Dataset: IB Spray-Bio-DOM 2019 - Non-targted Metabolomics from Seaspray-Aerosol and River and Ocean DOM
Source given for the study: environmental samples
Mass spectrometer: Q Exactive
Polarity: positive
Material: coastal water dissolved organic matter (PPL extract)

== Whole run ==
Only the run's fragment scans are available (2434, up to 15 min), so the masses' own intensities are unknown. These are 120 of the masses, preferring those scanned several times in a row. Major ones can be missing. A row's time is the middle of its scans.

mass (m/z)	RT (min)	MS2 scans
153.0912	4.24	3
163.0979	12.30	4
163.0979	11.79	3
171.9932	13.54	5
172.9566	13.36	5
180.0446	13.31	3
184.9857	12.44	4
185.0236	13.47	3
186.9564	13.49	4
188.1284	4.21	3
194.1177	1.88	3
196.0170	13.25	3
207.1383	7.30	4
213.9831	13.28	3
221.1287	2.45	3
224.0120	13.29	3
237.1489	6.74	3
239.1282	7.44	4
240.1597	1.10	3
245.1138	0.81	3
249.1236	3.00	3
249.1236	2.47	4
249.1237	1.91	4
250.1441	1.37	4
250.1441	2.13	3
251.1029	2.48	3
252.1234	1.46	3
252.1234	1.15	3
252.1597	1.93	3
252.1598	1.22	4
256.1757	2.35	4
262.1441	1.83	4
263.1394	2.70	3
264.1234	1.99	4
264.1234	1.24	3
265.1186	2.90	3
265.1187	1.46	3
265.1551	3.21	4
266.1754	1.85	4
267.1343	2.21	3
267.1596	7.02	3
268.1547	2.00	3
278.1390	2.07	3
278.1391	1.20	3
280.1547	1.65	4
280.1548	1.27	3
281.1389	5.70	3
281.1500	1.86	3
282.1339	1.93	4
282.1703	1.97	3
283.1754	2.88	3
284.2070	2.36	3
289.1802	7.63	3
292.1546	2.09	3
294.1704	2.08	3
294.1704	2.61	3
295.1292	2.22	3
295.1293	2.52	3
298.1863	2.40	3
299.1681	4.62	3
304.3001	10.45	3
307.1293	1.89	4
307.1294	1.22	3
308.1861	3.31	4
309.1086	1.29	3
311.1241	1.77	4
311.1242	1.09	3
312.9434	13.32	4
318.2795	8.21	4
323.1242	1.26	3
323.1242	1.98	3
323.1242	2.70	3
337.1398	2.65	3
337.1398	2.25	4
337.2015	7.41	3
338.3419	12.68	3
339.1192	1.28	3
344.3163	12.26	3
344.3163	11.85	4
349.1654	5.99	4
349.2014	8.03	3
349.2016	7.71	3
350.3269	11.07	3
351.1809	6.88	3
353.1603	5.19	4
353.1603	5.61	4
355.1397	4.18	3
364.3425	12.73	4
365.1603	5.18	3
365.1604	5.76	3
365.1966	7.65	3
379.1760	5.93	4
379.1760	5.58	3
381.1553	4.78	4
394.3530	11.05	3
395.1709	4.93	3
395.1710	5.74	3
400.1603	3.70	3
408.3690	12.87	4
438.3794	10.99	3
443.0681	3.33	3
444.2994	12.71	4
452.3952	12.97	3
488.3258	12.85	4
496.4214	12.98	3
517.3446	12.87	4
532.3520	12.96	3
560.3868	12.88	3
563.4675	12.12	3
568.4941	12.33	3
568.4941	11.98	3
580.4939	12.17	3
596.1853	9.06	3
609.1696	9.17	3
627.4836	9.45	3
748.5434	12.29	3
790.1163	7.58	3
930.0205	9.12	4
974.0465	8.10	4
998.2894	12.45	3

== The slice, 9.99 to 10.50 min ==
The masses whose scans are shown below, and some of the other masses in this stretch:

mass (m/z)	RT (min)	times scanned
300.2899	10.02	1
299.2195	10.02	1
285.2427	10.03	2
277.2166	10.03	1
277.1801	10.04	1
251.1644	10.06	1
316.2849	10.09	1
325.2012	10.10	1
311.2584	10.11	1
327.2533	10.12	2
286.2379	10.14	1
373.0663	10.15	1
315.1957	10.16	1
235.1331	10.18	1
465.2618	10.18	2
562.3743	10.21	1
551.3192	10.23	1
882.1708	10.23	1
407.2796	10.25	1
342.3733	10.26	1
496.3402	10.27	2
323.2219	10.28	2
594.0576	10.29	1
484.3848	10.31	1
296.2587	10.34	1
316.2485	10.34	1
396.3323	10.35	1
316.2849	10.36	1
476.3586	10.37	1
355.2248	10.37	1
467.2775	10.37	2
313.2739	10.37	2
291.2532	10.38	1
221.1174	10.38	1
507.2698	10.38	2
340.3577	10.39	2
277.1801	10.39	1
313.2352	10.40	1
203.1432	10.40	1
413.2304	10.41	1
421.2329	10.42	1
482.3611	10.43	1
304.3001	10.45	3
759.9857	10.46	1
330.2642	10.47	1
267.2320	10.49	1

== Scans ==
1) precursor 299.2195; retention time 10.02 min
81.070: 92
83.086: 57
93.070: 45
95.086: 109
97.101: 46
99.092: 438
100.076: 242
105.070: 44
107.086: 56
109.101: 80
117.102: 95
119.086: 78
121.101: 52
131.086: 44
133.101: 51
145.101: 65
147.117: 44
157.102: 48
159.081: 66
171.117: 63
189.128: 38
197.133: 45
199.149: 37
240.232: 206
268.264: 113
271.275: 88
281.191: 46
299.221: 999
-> Ion formula C15H32NaO4+; adduct and structure open. Another ion of the same compound would help confirm this.

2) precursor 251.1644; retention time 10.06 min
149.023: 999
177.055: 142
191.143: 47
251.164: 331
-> Ion formula C15H23O3+; adduct and structure open. This scan alone may not settle the call. Much of the strong signal is not assigned to this ion.

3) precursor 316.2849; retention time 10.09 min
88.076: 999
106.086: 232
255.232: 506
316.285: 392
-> Likely N,N-bis(2-hydroxyethyl)tetradecanamide, CCCCCCCCCCCCCC(=O)N(CCO)CCO or a close isomer (C18H37NO3, [M+H]+). Class: Fatty Acyls.
Assigned peaks: 88.076 C4H10NO+; 106.086 C4H12NO2+; 255.232 C16H31O2+ (loss of C2H7NO); 316.285 precursor

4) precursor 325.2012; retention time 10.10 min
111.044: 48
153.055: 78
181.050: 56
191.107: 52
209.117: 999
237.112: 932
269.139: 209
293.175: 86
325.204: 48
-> Ion C18H29O5+, likely [M+H]+ of C18H28O5; structure open.
Assigned peaks: 111.044 C6H7O2+; 153.055 C8H9O3+; 181.050 C9H9O4+; 191.107 C12H15O2+; 209.117 C12H17O3+; 237.112 C13H17O4+ (loss of C5H12O); 269.139 C14H21O5+ (loss of C4H8); 293.175 C17H25O4+ (loss of CH4O); 325.204 precursor

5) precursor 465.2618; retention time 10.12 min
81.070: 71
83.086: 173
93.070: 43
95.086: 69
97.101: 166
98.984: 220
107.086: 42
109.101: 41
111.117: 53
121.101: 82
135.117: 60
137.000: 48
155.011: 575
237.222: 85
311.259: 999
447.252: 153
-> Tentative composition C22H42O8P+.
Assigned peaks: 81.070 C6H9+; 83.086 C6H11+; 93.070 C7H9+; 95.086 C7H11+; 97.101 C7H13+; 98.984 H4O4P+; 107.086 C8H11+; 109.101 C8H13+; 111.117 C8H15+; 121.101 C9H13+; 135.117 C10H15+; 137.000 C3H6O4P+; 155.011 C3H8O5P+; 237.222 C16H29O+; 311.259 C19H35O3+; 447.252 C22H40O7P+ (loss of H2O)

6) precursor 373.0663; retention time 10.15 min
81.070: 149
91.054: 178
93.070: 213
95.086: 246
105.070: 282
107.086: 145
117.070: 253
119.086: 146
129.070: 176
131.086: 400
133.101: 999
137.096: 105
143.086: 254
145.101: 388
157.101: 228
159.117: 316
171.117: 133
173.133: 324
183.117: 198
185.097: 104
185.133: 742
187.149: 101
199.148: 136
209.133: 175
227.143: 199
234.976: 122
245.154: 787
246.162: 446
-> By mass alone: 171.117 C13H15+, 159.117 C12H15+, 157.101 C12H13+, 145.101 C11H13+, 143.086 C11H11+, 137.096 C9H13O+, 133.101 C10H13+, 131.086 C10H11+, 129.070 C10H9+, 119.086 C9H11+, 117.070 C9H9+, 107.086 C8H11+, 105.070 C8H9+, 95.086 C7H11+, 93.070 C7H9+, 91.054 C7H7+, 81.070 C6H9+.

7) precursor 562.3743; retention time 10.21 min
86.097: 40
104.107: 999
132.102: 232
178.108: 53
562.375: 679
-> Tentative composition C32H52NO7+. Class: Glycerolipids.
Assigned peaks: 86.097 C5H12N+; 104.107 C5H14NO+; 132.102 C6H14NO2+; 178.108 C7H16NO4+; 562.375 precursor

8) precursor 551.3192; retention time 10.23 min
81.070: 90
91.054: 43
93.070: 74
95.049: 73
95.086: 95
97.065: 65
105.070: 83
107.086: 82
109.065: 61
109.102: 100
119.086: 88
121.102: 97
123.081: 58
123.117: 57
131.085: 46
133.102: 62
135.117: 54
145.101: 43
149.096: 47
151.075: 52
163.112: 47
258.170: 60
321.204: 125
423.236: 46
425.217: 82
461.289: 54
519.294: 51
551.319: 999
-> Ion C28H48NaO9+, likely [M+Na]+ of C28H48O9; structure open.
Assigned peaks: 81.070 C6H9+; 91.054 C7H7+; 93.070 C7H9+; 95.049 C6H7O+; 95.086 C7H11+; 97.065 C6H9O+; 105.070 C8H9+; 107.086 C8H11+; 109.065 C7H9O+; 109.102 C8H13+; 119.086 C9H11+; 121.102 C9H13+; 123.081 C8H11O+; 123.117 C9H15+; 131.085 C10H11+; 133.102 C10H13+; 135.117 C10H15+; 145.101 C11H13+; 149.096 C10H13O+; 151.075 C9H11O2+; 163.112 C11H15O+; 321.204 C17H30NaO4+; 423.236 C21H36NaO7+; 425.217 C22H33O8+; 519.294 C27H44NaO8+ (loss of CH4O); 551.319 precursor

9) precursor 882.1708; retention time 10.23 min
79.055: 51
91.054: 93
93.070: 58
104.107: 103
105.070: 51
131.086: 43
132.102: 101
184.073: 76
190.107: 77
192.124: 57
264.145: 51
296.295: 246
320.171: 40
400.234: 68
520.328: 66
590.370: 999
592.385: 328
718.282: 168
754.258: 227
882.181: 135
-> By mass alone: 132.102 C6H14NO2+, 105.070 C8H9+, 104.107 C5H14NO+, 93.070 C7H9+, 91.054 C7H7+, 79.055 C6H7+.

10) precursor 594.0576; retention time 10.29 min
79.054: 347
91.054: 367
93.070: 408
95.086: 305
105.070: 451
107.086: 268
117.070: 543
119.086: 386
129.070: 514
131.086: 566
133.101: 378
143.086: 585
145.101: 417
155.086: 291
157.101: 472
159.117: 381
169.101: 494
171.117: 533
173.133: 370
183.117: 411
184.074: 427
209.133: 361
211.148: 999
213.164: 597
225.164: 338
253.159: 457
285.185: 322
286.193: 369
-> By mass alone: 173.133 C13H17+, 171.117 C13H15+, 169.101 C13H13+, 159.117 C12H15+, 157.101 C12H13+, 155.086 C12H11+, 145.101 C11H13+, 143.086 C11H11+, 133.101 C10H13+, 131.086 C10H11+, 129.070 C10H9+, 119.086 C9H11+, 117.070 C9H9+, 107.086 C8H11+, 105.070 C8H9+, 95.086 C7H11+, 93.070 C7H9+, 91.054 C7H7+, 79.054 C6H7+.

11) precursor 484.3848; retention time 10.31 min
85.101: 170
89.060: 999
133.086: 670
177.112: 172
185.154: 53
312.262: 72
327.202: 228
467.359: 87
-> Tentatively CCCCCCCCCCOCCOCCOCCOCCOCCOCCOCCO or a related isomer (C24H50O8, [M+NH4]+). Class: Organooxygen compounds.
Assigned peaks: 85.101 C6H13+; 89.060 C4H9O2+; 133.086 C6H13O3+; 177.112 C8H17O4+; 185.154 C11H21O2+; 327.202 C14H31O8+; 467.359 C24H51O8+ (loss of NH3)

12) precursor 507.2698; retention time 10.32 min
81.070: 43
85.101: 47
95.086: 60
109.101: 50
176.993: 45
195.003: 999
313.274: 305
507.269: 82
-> Probably LPG 16:0, C22H45O9P, as [M+Na]+.
Assigned peaks: 81.070 C6H9+; 85.101 C6H13+; 95.086 C7H11+; 109.101 C8H13+; 176.993 C3H7NaO5P+; 195.003 C3H9NaO6P+; 313.274 C19H37O3+; 507.269 precursor

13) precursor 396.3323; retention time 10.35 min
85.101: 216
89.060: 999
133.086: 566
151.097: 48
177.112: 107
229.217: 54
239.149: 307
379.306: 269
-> Tentatively 2-[2-[2-[2-(2-decoxyethoxy)ethoxy]ethoxy]ethoxy]ethanol, CCCCCCCCCCOCCOCCOCCOCCOCCO or a related isomer (C20H42O6, [M+NH4]+). Class: Organooxygen compounds.
Assigned peaks: 85.101 C6H13+; 89.060 C4H9O2+; 133.086 C6H13O3+; 151.097 C6H15O4+; 177.112 C8H17O4+; 239.149 C10H23O6+; 379.306 C20H43O6+ (loss of NH3)

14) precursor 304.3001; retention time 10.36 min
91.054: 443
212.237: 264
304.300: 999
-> Benzododecinium, CCCCCCCCCCCC[N+](C)(C)Cc1ccccc1 or a close isomer (C21H38N, [M]+). Class: Benzene and substituted derivatives.
Assigned peaks: 91.054 C7H7+; 212.237 C14H30N+ (loss of C7H8); 304.300 precursor

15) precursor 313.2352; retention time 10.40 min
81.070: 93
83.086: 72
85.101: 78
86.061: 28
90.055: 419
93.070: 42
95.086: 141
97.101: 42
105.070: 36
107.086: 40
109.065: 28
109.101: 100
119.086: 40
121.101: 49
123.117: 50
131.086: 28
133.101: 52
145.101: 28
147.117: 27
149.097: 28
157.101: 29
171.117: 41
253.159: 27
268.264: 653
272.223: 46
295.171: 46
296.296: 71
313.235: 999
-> Ion formula C16H34NaO4+; adduct and structure open. Another ion of the same compound would help confirm this.

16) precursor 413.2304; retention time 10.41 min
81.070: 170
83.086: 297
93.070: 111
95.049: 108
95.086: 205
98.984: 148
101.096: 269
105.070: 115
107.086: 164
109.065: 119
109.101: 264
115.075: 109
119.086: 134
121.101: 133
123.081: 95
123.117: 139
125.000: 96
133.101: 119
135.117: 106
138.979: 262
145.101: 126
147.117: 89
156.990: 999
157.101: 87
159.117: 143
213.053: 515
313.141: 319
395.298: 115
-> Tentative composition C18H38O8P+.
Assigned peaks: 81.070 C6H9+; 83.086 C6H11+; 93.070 C7H9+; 95.049 C6H7O+; 95.086 C7H11+; 98.984 H4O4P+; 101.096 C6H13O+; 105.070 C8H9+; 107.086 C8H11+; 109.065 C7H9O+; 109.101 C8H13+; 115.075 C6H11O2+; 119.086 C9H11+; 121.101 C9H13+; 123.081 C8H11O+; 123.117 C9H15+; 125.000 C2H6O4P+; 133.101 C10H13+; 135.117 C10H15+; 138.979 C2H4O5P+; 145.101 C11H13+; 147.117 C11H15+; 156.990 C2H6O6P+; 157.101 C12H13+; 159.117 C12H15+; 213.053 C6H14O6P+; 313.141 C12H26O7P+

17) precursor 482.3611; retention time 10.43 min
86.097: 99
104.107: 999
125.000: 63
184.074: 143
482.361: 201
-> Probably LPC O-16:0, C24H52NO6P, as [M+H]+.
Assigned peaks: 86.097 C5H12N+; 104.107 C5H14NO+; 125.000 C2H6O4P+; 184.074 C5H15NO4P+; 482.361 precursor

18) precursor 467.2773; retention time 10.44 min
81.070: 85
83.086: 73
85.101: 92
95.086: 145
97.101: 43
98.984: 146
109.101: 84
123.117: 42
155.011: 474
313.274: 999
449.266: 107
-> Tentative composition C22H44O8P+.
Assigned peaks: 81.070 C6H9+; 83.086 C6H11+; 85.101 C6H13+; 95.086 C7H11+; 97.101 C7H13+; 98.984 H4O4P+; 109.101 C8H13+; 123.117 C9H15+; 155.011 C3H8O5P+; 313.274 C19H37O3+; 449.266 C22H42O7P+ (loss of H2O)

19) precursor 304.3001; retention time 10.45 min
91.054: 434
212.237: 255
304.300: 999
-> Benzododecinium, CCCCCCCCCCCC[N+](C)(C)Cc1ccccc1 or a close isomer (C21H38N, [M]+). Class: Benzene and substituted derivatives.
Assigned peaks: 91.054 C7H7+; 212.237 C14H30N+ (loss of C7H8); 304.300 precursor

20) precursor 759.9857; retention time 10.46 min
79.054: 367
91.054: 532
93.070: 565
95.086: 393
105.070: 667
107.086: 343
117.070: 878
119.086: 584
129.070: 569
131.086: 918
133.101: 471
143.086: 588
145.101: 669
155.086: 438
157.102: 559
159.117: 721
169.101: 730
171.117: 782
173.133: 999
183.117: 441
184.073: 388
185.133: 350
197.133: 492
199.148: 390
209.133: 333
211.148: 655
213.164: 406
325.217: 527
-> By mass alone: 173.133 C13H17+, 171.117 C13H15+, 169.101 C13H13+, 159.117 C12H15+, 157.102 C12H13+, 155.086 C12H11+, 145.101 C11H13+, 143.086 C11H11+, 133.101 C10H13+, 131.086 C10H11+, 129.070 C10H9+, 119.086 C9H11+, 117.070 C9H9+, 107.086 C8H11+, 105.070 C8H9+, 95.086 C7H11+, 93.070 C7H9+, 91.054 C7H7+, 79.054 C6H7+.

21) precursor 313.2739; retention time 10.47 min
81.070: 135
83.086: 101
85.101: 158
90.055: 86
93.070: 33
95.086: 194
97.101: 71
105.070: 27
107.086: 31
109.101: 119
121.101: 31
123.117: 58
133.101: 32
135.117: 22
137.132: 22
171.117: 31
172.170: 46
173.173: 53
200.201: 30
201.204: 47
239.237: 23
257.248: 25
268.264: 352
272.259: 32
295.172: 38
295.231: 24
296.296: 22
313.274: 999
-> Tentative composition C19H37O3+.
Assigned peaks: 81.070 C6H9+; 83.086 C6H11+; 85.101 C6H13+; 93.070 C7H9+; 95.086 C7H11+; 97.101 C7H13+; 105.070 C8H9+; 107.086 C8H11+; 109.101 C8H13+; 121.101 C9H13+; 123.117 C9H15+; 133.101 C10H13+; 135.117 C10H15+; 137.132 C10H17+; 239.237 C16H31O+ (loss of C3H6O2); 257.248 C16H33O2+ (loss of C3H4O); 313.274 precursor

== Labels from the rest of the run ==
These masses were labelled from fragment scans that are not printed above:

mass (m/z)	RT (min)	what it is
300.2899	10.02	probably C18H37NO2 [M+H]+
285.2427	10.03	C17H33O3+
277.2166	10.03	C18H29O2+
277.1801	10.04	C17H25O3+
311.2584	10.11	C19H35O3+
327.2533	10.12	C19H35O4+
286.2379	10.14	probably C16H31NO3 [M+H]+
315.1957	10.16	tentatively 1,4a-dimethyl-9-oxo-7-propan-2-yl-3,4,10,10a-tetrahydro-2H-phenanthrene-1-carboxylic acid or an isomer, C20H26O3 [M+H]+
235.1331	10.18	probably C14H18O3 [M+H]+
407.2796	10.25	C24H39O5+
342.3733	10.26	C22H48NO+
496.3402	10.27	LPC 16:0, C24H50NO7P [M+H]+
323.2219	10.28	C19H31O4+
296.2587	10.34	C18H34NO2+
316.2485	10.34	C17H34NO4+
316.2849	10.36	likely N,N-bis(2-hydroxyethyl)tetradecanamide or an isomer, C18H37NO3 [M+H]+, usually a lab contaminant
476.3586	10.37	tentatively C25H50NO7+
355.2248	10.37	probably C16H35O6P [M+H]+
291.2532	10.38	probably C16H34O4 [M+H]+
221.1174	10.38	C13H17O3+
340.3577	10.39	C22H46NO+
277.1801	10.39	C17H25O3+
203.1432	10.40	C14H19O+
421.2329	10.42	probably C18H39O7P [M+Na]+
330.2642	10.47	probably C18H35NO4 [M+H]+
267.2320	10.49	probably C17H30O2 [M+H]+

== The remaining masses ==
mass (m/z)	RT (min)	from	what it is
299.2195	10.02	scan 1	probably C15H32NaO4+
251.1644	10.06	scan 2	probably C15H23O3+ (the spectrum may be mixed)
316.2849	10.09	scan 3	likely N,N-bis(2-hydroxyethyl)tetradecanamide or an isomer, C18H37NO3 [M+H]+, usually a lab contaminant
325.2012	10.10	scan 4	probably C18H28O5 [M+H]+
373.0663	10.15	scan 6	no label
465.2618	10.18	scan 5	tentatively C22H42O8P+
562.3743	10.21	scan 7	tentatively C32H52NO7+
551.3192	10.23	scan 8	probably C28H48O9 [M+Na]+
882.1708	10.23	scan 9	no label
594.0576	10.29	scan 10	no label
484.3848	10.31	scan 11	tentatively CCCCCCCCCCOCCOCCOCCOCCOCCOCCOCCO or an isomer, C24H50O8 [M+NH4]+, usually a lab contaminant
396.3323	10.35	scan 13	tentatively 2-[2-[2-[2-(2-decoxyethoxy)ethoxy]ethoxy]ethoxy]ethanol or an isomer, C20H42O6 [M+NH4]+, usually a lab contaminant
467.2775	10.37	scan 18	tentatively C22H44O8P+
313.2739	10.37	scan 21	tentatively C19H37O3+
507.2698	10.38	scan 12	likely LPG 16:0, C22H45O9P [M+Na]+
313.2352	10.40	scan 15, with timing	probably [M+Na]+ of the molecule that gives 291.2532 (C16H34O4)
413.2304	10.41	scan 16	tentatively C18H38O8P+
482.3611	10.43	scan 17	likely LPC O-16:0, C24H52NO6P [M+H]+
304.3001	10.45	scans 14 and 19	Benzododecinium or an isomer, C21H38N [M]+, usually a lab contaminant
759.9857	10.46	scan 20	no label

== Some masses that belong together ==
- At 10.38 min, 2 masses probably come from one molecule, C16H34O4: 291.2532 [M+H]+ and 313.2352 [M+Na]+.